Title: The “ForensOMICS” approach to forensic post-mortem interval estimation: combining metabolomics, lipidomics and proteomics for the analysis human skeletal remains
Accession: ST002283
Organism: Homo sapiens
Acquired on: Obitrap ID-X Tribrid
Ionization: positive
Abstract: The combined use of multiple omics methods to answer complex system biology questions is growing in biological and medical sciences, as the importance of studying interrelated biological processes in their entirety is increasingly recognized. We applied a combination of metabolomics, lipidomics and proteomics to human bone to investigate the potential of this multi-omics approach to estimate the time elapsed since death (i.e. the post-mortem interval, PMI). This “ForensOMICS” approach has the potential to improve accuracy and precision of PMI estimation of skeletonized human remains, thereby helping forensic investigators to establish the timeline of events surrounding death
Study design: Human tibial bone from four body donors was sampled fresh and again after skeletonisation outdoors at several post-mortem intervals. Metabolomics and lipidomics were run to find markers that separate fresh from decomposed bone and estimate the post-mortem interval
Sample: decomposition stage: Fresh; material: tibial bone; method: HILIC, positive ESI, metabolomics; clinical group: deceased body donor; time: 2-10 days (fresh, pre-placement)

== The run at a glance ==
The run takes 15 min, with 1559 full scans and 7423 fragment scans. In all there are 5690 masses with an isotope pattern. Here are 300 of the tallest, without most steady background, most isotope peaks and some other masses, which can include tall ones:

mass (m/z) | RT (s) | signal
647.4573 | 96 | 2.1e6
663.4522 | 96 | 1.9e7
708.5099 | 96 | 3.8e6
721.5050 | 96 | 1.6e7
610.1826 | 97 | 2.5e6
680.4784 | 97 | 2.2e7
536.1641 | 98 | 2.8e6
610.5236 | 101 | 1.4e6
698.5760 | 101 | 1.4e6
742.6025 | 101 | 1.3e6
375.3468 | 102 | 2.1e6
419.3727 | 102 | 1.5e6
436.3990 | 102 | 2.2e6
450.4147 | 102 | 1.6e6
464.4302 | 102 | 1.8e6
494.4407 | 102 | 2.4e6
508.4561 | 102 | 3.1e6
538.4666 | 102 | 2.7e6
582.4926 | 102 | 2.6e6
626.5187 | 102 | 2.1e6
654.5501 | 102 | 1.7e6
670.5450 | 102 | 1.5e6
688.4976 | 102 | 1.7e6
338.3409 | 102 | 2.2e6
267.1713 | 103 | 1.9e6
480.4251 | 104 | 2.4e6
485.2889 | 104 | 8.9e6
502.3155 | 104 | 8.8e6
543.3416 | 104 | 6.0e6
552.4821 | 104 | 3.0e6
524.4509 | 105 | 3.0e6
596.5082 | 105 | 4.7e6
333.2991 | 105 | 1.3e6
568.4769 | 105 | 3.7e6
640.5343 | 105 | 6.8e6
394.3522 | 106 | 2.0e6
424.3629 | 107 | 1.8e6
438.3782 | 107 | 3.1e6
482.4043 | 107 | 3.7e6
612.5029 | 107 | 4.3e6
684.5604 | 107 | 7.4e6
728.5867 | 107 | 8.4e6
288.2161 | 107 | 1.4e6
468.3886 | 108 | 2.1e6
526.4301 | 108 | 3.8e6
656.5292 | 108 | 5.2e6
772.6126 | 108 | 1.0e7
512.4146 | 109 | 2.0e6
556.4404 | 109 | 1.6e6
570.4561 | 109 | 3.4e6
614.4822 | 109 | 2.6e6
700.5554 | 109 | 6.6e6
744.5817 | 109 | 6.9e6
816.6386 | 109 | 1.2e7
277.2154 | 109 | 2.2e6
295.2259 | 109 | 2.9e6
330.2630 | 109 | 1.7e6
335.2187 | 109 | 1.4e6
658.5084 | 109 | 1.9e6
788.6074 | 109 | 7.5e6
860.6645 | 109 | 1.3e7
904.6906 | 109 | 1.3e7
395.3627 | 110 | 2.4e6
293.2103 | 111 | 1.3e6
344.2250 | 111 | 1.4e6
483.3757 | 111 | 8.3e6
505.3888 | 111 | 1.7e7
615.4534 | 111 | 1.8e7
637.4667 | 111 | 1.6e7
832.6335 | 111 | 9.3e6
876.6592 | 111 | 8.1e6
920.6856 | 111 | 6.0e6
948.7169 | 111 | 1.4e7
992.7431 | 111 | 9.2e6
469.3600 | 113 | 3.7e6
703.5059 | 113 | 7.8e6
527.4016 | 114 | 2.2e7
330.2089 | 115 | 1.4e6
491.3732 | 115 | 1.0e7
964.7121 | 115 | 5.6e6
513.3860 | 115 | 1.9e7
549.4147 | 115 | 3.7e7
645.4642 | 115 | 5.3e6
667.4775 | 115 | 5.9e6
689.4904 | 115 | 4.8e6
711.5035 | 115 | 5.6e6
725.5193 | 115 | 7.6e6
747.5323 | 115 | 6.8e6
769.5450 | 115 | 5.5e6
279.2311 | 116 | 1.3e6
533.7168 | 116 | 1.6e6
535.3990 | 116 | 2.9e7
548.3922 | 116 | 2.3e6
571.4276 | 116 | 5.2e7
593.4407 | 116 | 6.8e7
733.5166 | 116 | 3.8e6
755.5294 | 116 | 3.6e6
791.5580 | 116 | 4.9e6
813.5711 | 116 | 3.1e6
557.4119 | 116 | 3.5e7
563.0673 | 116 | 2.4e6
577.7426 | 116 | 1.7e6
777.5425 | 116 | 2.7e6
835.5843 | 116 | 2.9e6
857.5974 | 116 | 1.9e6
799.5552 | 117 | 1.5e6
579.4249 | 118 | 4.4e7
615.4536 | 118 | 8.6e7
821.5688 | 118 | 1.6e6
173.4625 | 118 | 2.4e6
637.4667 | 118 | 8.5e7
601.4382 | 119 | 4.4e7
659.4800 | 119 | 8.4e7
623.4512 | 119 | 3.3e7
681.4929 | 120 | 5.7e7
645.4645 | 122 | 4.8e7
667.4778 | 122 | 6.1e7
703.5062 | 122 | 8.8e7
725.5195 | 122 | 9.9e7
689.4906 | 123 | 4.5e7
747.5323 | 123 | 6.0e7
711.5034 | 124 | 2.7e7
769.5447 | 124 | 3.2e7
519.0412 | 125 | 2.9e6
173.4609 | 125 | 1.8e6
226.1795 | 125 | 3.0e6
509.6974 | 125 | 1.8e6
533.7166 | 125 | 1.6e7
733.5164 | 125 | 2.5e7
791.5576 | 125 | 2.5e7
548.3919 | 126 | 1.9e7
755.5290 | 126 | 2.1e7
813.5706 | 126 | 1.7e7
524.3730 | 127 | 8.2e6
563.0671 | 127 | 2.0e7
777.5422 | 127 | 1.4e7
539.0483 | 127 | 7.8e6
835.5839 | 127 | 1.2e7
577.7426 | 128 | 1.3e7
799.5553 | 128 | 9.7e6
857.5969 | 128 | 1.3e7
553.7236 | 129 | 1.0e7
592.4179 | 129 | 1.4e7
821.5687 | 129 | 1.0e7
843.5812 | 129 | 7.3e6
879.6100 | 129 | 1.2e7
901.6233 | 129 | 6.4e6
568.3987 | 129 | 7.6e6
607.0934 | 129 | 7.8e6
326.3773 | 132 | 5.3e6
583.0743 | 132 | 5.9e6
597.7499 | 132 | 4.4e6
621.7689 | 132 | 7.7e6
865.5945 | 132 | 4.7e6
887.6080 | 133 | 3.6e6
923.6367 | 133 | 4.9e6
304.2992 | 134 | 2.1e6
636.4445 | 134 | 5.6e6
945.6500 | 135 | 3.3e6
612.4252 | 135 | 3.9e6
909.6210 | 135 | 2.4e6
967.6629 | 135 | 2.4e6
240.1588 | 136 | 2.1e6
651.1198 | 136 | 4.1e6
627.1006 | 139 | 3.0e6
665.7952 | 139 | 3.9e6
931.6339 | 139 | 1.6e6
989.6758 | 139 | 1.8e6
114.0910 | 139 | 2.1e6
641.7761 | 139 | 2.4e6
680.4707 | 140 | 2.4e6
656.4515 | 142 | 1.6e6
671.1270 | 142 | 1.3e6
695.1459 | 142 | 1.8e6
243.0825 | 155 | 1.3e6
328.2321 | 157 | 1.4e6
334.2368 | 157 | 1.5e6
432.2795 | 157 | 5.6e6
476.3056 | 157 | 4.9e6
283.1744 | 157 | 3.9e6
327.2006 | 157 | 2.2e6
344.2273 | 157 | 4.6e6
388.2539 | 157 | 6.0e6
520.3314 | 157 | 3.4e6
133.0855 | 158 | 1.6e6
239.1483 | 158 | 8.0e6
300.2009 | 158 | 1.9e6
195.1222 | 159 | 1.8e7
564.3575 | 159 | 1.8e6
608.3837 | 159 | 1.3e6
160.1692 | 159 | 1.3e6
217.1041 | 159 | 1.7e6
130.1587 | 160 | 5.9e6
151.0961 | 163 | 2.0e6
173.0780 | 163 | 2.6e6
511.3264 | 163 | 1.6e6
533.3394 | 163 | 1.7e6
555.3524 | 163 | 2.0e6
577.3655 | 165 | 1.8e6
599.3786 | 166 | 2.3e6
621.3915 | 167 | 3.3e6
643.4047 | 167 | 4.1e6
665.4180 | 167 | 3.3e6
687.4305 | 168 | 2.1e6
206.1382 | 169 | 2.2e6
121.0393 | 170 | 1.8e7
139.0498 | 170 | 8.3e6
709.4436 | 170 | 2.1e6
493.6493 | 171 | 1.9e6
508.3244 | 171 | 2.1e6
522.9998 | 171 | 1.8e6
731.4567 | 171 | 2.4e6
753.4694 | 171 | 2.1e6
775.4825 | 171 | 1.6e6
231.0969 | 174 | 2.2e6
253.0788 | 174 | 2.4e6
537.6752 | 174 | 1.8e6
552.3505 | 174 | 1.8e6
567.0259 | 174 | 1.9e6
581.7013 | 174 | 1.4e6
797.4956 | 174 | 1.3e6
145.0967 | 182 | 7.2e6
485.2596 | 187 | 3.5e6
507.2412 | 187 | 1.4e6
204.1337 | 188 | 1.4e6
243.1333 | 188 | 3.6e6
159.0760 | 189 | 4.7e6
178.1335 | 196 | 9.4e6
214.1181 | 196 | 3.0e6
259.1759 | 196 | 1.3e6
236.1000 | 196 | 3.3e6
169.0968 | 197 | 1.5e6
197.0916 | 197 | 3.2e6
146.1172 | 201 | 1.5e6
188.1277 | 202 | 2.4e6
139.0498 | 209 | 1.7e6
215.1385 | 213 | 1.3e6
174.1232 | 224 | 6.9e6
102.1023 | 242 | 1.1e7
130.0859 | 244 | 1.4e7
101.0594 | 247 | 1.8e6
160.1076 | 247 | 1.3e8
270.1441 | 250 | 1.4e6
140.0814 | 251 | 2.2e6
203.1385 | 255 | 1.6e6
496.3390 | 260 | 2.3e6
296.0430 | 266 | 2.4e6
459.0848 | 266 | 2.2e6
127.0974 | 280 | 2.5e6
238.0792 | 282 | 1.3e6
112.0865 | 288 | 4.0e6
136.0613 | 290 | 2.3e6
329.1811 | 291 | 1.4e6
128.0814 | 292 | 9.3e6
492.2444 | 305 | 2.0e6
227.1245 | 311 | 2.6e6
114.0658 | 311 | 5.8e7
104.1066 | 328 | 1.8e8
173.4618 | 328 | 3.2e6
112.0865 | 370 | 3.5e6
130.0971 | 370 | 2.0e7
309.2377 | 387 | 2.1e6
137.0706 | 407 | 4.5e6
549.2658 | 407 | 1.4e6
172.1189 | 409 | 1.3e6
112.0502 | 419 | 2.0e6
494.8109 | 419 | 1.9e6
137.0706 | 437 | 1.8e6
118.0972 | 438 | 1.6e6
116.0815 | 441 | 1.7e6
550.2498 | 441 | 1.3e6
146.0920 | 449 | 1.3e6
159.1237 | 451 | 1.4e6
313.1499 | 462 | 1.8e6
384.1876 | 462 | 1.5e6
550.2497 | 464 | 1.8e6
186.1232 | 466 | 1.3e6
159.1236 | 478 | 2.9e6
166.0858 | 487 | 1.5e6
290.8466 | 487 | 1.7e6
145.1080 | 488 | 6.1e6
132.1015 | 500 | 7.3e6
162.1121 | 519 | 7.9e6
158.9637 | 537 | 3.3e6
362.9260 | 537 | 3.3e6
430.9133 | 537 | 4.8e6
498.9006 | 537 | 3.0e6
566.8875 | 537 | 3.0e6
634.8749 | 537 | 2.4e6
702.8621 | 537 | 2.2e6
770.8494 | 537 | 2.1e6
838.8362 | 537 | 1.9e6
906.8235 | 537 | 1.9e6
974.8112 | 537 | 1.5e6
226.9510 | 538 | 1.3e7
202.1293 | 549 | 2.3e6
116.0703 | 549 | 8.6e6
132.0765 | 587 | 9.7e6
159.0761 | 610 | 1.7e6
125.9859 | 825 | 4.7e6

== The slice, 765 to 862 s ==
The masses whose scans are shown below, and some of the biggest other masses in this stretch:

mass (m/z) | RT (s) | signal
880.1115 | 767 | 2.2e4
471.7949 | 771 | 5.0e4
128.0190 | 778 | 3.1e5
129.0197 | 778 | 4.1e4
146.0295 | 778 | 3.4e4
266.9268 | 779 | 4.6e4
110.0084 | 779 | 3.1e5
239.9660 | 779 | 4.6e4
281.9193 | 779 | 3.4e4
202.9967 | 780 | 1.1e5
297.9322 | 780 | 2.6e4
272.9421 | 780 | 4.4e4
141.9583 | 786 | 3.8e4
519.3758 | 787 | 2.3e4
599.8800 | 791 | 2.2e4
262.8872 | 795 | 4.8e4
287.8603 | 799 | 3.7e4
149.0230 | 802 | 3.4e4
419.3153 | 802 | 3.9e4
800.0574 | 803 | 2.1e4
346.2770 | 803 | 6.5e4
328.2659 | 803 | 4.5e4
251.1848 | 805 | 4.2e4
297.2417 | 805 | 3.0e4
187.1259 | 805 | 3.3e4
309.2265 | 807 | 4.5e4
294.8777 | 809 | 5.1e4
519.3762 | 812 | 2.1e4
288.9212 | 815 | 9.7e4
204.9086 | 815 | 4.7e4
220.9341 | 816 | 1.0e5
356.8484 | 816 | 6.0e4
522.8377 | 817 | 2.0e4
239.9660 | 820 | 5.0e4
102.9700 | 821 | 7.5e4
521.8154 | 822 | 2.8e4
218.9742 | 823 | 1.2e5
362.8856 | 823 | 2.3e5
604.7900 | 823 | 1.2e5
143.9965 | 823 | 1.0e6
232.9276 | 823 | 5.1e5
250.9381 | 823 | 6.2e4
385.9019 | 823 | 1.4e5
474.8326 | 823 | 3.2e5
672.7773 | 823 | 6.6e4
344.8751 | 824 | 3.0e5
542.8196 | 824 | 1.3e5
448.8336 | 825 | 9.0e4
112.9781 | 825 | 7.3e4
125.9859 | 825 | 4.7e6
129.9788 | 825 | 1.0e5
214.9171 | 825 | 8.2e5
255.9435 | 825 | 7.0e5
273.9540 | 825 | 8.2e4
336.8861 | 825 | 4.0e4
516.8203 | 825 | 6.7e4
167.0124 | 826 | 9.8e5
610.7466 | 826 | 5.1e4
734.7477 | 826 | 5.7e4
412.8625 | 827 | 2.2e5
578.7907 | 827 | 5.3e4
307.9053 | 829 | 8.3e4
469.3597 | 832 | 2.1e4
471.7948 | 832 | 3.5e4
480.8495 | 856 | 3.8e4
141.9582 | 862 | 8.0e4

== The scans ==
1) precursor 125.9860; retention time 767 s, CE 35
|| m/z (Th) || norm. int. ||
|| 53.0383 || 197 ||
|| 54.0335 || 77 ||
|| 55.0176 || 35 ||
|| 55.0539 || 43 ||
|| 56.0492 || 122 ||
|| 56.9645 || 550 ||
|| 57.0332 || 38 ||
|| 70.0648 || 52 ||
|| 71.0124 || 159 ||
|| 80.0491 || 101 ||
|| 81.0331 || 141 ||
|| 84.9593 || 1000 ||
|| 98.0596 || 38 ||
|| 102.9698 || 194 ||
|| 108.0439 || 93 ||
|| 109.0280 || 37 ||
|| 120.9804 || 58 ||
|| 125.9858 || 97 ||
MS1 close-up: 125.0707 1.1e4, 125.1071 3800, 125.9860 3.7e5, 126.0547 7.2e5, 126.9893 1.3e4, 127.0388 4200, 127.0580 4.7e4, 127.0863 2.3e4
Reads as calcium adduct ion (CaC3H4NO2+). Confidence 0.65. The spectrum may be mixed.

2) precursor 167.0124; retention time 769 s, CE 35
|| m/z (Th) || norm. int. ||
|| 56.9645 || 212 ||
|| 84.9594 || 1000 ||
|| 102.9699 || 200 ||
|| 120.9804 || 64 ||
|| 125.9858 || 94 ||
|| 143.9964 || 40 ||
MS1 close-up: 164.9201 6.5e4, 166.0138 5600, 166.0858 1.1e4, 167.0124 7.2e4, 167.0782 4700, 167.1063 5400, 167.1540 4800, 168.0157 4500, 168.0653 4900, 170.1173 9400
Reads as inorganic or metal-containing ion. Confidence 0.80.

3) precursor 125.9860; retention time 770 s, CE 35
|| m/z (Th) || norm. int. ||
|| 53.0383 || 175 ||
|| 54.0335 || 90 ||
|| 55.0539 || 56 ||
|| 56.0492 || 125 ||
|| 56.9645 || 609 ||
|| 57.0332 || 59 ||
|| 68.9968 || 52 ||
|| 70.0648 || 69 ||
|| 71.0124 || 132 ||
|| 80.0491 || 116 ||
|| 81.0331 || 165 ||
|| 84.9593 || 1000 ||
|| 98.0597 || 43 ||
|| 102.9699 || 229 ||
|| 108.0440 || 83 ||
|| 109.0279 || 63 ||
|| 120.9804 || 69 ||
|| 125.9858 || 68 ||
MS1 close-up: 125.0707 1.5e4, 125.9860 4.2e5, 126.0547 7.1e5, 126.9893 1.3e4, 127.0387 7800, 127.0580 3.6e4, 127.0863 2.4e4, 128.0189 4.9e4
Reads as calcium adduct ion (CaC3H4NO2+). Confidence 0.65. The spectrum may be mixed.

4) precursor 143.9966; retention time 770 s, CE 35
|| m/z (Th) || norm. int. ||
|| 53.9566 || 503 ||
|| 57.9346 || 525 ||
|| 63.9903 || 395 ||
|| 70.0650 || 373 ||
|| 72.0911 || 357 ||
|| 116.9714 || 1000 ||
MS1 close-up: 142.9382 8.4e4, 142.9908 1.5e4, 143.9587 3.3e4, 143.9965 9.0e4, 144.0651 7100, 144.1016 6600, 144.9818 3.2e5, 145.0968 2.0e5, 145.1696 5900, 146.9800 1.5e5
Reads as inorganic or metal-containing ion. A better scan would help confirm this. Confidence 0.78.

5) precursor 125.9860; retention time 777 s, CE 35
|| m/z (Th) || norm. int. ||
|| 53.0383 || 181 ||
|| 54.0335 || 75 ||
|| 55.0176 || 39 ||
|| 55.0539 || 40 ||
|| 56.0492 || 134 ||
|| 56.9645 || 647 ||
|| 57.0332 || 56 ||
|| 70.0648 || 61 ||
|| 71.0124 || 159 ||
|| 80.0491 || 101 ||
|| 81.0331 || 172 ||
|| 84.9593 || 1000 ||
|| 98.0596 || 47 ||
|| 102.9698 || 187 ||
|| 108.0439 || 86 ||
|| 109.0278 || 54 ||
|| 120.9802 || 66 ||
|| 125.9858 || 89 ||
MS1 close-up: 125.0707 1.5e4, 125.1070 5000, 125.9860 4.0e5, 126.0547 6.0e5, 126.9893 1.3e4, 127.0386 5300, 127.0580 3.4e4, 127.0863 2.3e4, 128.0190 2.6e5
Reads as calcium adduct ion (CaC3H4NO2+). Confidence 0.65. The spectrum may be mixed.

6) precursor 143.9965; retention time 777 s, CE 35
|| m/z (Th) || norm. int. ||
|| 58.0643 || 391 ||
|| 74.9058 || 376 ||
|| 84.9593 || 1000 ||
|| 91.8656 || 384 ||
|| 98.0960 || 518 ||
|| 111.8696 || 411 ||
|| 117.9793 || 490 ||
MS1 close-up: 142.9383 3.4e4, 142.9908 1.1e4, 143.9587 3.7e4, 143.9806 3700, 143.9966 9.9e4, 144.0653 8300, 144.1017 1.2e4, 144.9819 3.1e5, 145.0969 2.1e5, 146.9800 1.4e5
Reads as inorganic or metal-containing ion. Confidence 0.65.

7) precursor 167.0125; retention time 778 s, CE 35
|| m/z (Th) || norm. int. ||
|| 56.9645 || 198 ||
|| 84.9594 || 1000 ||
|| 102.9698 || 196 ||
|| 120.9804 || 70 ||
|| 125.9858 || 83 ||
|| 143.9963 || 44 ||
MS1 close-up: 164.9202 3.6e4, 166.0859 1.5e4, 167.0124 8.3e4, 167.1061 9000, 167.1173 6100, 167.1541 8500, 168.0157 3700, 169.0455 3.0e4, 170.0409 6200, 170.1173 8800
Reads as inorganic or metal-containing ion. Confidence 0.80.

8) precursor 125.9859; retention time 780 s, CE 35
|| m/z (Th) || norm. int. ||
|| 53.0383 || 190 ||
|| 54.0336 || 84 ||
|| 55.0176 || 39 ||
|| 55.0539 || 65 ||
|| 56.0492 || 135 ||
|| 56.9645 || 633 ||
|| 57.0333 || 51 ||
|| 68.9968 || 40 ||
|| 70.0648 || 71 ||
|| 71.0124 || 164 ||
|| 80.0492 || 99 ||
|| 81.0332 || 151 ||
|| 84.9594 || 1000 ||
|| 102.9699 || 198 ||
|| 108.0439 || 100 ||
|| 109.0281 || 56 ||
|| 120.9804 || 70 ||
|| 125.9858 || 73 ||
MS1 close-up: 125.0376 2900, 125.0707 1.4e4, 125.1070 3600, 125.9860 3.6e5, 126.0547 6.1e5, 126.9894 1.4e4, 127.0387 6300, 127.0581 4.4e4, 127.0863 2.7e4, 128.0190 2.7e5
Reads as calcium adduct ion (CaC3H4NO2+). Confidence 0.65. The spectrum may be mixed.

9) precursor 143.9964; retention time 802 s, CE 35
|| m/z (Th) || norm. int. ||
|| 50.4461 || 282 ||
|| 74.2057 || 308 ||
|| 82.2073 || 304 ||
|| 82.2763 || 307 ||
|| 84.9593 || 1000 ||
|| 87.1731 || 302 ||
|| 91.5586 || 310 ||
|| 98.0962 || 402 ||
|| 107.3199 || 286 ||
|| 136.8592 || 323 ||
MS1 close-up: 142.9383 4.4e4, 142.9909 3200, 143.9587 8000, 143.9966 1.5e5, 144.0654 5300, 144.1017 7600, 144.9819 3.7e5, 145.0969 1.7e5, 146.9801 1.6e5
Reads as inorganic or metal-containing ion. A better scan would help confirm this. Confidence 0.78.

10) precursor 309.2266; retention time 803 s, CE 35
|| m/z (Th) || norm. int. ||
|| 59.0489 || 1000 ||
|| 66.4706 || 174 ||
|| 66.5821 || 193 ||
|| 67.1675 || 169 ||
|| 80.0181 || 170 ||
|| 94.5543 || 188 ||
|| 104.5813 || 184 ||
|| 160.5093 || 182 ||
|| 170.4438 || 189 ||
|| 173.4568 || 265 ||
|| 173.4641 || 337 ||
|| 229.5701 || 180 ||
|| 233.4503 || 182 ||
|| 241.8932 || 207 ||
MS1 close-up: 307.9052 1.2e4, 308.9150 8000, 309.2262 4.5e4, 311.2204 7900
[M+H]+ of C15H32O6; best candidate, uncertain: PPG (5), CC(O)COC(C)COC(C)COC(C)COC(C)CO. Some main peaks are unassigned, so the spectrum may be mixed.

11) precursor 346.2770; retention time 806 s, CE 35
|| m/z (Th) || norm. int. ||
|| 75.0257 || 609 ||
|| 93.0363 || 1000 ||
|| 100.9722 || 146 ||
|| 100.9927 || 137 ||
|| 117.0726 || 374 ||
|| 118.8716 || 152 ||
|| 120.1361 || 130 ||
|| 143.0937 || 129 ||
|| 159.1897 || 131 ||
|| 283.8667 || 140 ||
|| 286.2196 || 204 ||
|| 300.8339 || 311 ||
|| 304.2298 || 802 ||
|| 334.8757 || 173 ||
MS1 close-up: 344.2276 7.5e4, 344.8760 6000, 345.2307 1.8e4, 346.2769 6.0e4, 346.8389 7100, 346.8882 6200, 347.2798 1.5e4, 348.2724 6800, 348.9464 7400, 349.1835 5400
Precursor loses C3H6 to 304.2298. Formula candidates: C19H40NO2S+, score 0.09.

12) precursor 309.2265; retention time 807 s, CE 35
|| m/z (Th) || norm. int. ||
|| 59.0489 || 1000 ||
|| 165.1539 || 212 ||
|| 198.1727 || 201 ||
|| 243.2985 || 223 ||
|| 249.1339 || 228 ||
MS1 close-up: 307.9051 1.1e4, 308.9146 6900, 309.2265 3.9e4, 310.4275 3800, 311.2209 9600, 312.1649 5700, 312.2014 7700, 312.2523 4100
[M+H]+ of C15H32O6; best candidate, uncertain: PPG (5), CC(O)COC(C)COC(C)COC(C)COC(C)CO. Confidence 0.51.
Peak assignments: m/z 59.0489 C3H7O+
Candidates for C15H32O6 [M+H]+, with the chance of each: 51% PPG (5), CC(O)COC(C)COC(C)COC(C)COC(C)CO; 49% other

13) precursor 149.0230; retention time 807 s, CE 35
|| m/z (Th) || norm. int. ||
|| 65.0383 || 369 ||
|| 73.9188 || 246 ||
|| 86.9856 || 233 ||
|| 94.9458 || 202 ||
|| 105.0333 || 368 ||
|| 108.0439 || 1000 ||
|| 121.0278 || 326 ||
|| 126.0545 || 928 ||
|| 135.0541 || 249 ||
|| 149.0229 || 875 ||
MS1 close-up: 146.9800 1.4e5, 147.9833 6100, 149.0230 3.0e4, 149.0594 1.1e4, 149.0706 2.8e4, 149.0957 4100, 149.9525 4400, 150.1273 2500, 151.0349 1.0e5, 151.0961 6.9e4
The ion is C8H5O3+. Some main peaks are unassigned, so the spectrum may be mixed. The spectrum may be mixed.

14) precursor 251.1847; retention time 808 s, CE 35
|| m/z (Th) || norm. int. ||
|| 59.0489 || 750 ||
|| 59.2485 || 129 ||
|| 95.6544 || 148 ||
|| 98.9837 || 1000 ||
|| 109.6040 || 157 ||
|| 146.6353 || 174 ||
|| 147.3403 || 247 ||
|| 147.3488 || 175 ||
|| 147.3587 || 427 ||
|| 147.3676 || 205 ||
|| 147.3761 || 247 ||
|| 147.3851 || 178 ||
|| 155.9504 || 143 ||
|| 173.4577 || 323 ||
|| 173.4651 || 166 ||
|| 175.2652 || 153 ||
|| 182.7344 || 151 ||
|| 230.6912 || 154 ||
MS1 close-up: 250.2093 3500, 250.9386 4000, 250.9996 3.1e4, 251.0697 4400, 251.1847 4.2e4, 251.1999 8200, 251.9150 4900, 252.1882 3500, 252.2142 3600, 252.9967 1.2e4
The ion is C12H27O5+. A better scan would help confirm this. Some main peaks are unassigned, so the spectrum may be mixed. The spectrum may be mixed.

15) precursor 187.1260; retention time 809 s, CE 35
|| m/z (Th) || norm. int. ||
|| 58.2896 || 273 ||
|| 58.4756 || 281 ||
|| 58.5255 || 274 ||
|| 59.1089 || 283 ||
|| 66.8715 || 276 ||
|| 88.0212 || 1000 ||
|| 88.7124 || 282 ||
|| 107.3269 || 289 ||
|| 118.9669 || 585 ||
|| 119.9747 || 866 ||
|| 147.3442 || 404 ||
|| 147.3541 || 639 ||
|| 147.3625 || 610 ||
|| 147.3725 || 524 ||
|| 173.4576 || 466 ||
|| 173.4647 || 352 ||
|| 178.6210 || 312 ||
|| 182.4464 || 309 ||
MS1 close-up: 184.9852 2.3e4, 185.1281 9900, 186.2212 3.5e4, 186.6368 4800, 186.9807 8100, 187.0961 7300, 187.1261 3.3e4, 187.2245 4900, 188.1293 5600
The ion is C9H19N2S+. A better scan would help confirm this. Some main peaks are unassigned, so the spectrum may be mixed.

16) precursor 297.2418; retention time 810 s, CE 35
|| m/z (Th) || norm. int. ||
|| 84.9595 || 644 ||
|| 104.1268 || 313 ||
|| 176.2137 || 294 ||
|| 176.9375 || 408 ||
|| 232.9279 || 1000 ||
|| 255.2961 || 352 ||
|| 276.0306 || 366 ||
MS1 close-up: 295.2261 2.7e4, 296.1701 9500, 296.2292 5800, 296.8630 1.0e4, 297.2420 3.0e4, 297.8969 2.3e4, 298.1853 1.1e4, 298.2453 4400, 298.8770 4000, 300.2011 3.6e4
Best ion formula, uncertain: C18H33O3+. Some main peaks are unassigned, so the spectrum may be mixed.

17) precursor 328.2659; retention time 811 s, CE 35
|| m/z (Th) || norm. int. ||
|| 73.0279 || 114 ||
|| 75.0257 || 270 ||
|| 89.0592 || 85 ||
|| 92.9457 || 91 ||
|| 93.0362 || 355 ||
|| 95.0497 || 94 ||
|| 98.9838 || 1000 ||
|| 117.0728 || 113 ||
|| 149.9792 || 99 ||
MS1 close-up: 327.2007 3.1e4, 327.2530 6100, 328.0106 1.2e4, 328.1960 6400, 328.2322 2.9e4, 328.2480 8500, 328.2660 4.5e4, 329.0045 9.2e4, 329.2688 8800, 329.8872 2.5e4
No annotation. The spectrum may be mixed.

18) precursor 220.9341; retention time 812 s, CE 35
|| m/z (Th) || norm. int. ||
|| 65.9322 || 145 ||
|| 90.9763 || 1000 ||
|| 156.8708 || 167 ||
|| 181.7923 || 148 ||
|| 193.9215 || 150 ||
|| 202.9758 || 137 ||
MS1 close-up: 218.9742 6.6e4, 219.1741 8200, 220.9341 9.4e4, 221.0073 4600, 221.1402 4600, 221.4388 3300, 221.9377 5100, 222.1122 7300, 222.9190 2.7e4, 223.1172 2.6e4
Reads as inorganic or metal-containing ion. Confidence 0.65.

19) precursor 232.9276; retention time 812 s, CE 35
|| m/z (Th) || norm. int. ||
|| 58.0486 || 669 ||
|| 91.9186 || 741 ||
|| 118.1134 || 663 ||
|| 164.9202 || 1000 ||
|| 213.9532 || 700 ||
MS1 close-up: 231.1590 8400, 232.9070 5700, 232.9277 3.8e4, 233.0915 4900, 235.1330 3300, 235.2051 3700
Reads as inorganic or metal-containing ion. Confidence 0.65.

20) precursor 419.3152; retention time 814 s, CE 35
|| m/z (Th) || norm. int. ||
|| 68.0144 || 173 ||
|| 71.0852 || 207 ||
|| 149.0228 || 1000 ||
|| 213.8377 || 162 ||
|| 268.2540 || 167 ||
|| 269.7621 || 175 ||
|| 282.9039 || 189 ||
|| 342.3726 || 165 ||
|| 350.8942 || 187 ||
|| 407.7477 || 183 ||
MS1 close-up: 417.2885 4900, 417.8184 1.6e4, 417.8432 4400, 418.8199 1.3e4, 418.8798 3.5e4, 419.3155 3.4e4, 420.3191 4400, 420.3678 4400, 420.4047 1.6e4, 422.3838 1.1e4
The ion is C26H43O4+. A better scan would help confirm this. Some main peaks are unassigned, so the spectrum may be mixed. The spectrum may be mixed.

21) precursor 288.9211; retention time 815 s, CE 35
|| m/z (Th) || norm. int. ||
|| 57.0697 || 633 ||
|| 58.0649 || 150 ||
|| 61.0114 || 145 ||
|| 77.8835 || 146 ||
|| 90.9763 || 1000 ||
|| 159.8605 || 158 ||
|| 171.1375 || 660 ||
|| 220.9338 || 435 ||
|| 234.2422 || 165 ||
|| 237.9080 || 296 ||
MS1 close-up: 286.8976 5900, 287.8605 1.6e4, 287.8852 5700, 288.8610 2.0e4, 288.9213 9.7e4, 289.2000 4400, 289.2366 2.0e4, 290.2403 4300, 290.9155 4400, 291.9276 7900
Unassigned.

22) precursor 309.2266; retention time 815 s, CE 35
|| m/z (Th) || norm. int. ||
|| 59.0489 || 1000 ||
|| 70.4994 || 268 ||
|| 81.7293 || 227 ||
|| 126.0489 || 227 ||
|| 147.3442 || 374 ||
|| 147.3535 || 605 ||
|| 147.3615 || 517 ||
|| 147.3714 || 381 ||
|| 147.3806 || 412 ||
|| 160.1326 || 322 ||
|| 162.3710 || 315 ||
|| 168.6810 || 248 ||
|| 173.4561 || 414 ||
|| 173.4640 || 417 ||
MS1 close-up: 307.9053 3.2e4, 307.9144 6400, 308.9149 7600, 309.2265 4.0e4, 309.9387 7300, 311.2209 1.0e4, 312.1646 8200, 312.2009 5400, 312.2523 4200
[M+H]+ of C15H32O6; best candidate, uncertain: PPG (5), CC(O)COC(C)COC(C)COC(C)COC(C)CO. Some main peaks are unassigned, so the spectrum may be mixed.

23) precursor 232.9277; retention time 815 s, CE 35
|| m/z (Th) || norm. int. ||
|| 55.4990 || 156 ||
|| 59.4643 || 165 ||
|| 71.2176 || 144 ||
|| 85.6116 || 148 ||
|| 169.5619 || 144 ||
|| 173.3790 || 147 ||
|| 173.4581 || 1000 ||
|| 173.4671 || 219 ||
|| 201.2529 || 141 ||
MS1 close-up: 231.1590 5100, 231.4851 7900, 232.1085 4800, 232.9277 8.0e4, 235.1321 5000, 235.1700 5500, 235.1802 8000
Best ion formula, uncertain: C4H3NaO6PS+. A better scan would help confirm this. Some main peaks are unassigned, so the spectrum may be mixed.

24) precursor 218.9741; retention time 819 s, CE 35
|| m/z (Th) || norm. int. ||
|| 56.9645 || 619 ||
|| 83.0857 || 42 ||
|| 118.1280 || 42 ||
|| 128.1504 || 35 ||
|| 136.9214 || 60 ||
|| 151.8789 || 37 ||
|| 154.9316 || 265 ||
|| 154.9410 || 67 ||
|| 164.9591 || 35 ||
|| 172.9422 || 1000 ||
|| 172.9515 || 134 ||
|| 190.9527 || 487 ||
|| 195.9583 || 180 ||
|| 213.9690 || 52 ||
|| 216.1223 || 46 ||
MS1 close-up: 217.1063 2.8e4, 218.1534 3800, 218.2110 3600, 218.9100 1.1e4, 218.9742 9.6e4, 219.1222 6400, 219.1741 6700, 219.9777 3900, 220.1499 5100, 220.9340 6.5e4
Reads as inorganic or metal-containing ion. Confidence 0.80.

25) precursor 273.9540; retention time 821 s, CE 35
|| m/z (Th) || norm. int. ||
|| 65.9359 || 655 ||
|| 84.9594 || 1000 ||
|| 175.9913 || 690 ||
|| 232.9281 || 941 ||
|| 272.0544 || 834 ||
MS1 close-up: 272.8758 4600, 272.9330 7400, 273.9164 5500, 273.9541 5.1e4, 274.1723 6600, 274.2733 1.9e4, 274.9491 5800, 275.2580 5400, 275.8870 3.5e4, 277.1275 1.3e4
Reads as inorganic or metal-containing ion. Confidence 0.65.

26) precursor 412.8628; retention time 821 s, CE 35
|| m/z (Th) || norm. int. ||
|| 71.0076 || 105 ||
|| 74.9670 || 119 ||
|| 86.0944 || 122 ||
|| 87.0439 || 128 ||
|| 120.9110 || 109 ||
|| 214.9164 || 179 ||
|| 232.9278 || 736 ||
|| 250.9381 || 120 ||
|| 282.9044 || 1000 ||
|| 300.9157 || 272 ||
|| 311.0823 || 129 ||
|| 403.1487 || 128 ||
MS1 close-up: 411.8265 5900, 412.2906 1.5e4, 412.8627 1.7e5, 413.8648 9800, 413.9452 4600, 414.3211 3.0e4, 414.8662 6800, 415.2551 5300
Reads as inorganic or metal-containing ion. Confidence 0.80.

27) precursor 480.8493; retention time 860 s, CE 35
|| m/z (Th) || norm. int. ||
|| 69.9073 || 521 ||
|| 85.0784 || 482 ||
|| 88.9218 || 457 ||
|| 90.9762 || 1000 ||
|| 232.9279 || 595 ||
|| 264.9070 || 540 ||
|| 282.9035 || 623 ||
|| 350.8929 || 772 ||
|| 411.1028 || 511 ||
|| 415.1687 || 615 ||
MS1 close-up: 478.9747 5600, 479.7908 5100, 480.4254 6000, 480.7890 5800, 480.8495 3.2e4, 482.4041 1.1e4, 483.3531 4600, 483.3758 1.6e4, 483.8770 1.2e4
Reads as inorganic or metal-containing ion. Confidence 0.65.

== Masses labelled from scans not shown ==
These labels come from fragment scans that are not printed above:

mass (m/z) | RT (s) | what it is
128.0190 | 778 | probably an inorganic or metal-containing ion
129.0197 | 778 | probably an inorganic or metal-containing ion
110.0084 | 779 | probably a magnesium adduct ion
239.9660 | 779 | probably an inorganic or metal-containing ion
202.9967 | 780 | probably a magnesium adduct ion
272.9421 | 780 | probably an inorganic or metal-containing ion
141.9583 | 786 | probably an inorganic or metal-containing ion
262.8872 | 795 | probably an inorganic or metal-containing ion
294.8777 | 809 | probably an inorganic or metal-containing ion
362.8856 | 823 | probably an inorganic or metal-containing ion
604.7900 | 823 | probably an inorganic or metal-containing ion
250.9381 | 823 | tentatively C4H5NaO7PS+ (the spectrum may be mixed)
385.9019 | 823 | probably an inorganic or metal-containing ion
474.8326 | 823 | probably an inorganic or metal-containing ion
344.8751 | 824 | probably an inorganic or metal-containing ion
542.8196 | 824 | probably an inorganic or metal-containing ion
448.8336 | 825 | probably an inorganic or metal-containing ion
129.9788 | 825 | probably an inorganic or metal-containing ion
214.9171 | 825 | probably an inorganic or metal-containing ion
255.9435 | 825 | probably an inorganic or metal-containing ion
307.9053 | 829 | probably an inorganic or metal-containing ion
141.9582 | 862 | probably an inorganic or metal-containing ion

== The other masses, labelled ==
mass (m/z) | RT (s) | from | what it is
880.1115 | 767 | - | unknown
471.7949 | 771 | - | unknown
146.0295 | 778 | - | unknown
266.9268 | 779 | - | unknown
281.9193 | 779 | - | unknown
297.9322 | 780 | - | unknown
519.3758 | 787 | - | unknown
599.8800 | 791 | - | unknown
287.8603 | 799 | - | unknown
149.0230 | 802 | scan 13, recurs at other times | probably C8H5O3+ (the spectrum may be mixed) (perhaps background, or a peak's tail)
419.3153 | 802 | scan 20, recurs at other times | probably C26H43O4+ (the spectrum may be mixed) (perhaps background, or a peak's tail)
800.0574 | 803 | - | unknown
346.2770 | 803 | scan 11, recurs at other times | unknown (perhaps background, or a peak's tail)
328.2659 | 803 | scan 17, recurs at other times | unknown (perhaps background, or a peak's tail)
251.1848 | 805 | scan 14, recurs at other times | probably C12H27O5+ (the spectrum may be mixed) (perhaps background, or a peak's tail)
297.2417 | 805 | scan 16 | tentatively C18H33O3+ (the spectrum may be mixed)
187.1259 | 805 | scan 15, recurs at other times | probably C9H19N2S+ (the spectrum may be mixed) (perhaps background, or a peak's tail)
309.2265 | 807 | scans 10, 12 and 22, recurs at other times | tentatively PPG (5), C15H32O6 [M+H]+ (the spectrum may be mixed), usually a lab contaminant (perhaps background, or a peak's tail)
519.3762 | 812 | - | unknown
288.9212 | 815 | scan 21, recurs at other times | unknown (perhaps background, or a peak's tail)
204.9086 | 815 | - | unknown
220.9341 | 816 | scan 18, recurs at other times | probably an inorganic or metal-containing ion (perhaps background, or a peak's tail)
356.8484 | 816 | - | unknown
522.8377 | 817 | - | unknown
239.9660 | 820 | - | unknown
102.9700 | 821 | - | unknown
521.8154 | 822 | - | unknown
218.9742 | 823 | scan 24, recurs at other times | probably an inorganic or metal-containing ion (perhaps background, or a peak's tail)
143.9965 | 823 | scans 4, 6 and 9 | probably an inorganic or metal-containing ion
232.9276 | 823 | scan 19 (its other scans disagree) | probably an inorganic or metal-containing ion
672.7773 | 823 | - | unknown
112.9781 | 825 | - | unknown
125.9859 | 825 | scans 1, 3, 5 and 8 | probably a calcium adduct ion
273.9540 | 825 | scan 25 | probably an inorganic or metal-containing ion
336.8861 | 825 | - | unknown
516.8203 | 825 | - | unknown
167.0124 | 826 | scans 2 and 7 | probably an inorganic or metal-containing ion
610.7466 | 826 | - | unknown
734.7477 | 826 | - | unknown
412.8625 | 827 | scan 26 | probably an inorganic or metal-containing ion
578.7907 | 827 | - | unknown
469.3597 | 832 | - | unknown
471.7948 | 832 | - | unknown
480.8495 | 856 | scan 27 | probably an inorganic or metal-containing ion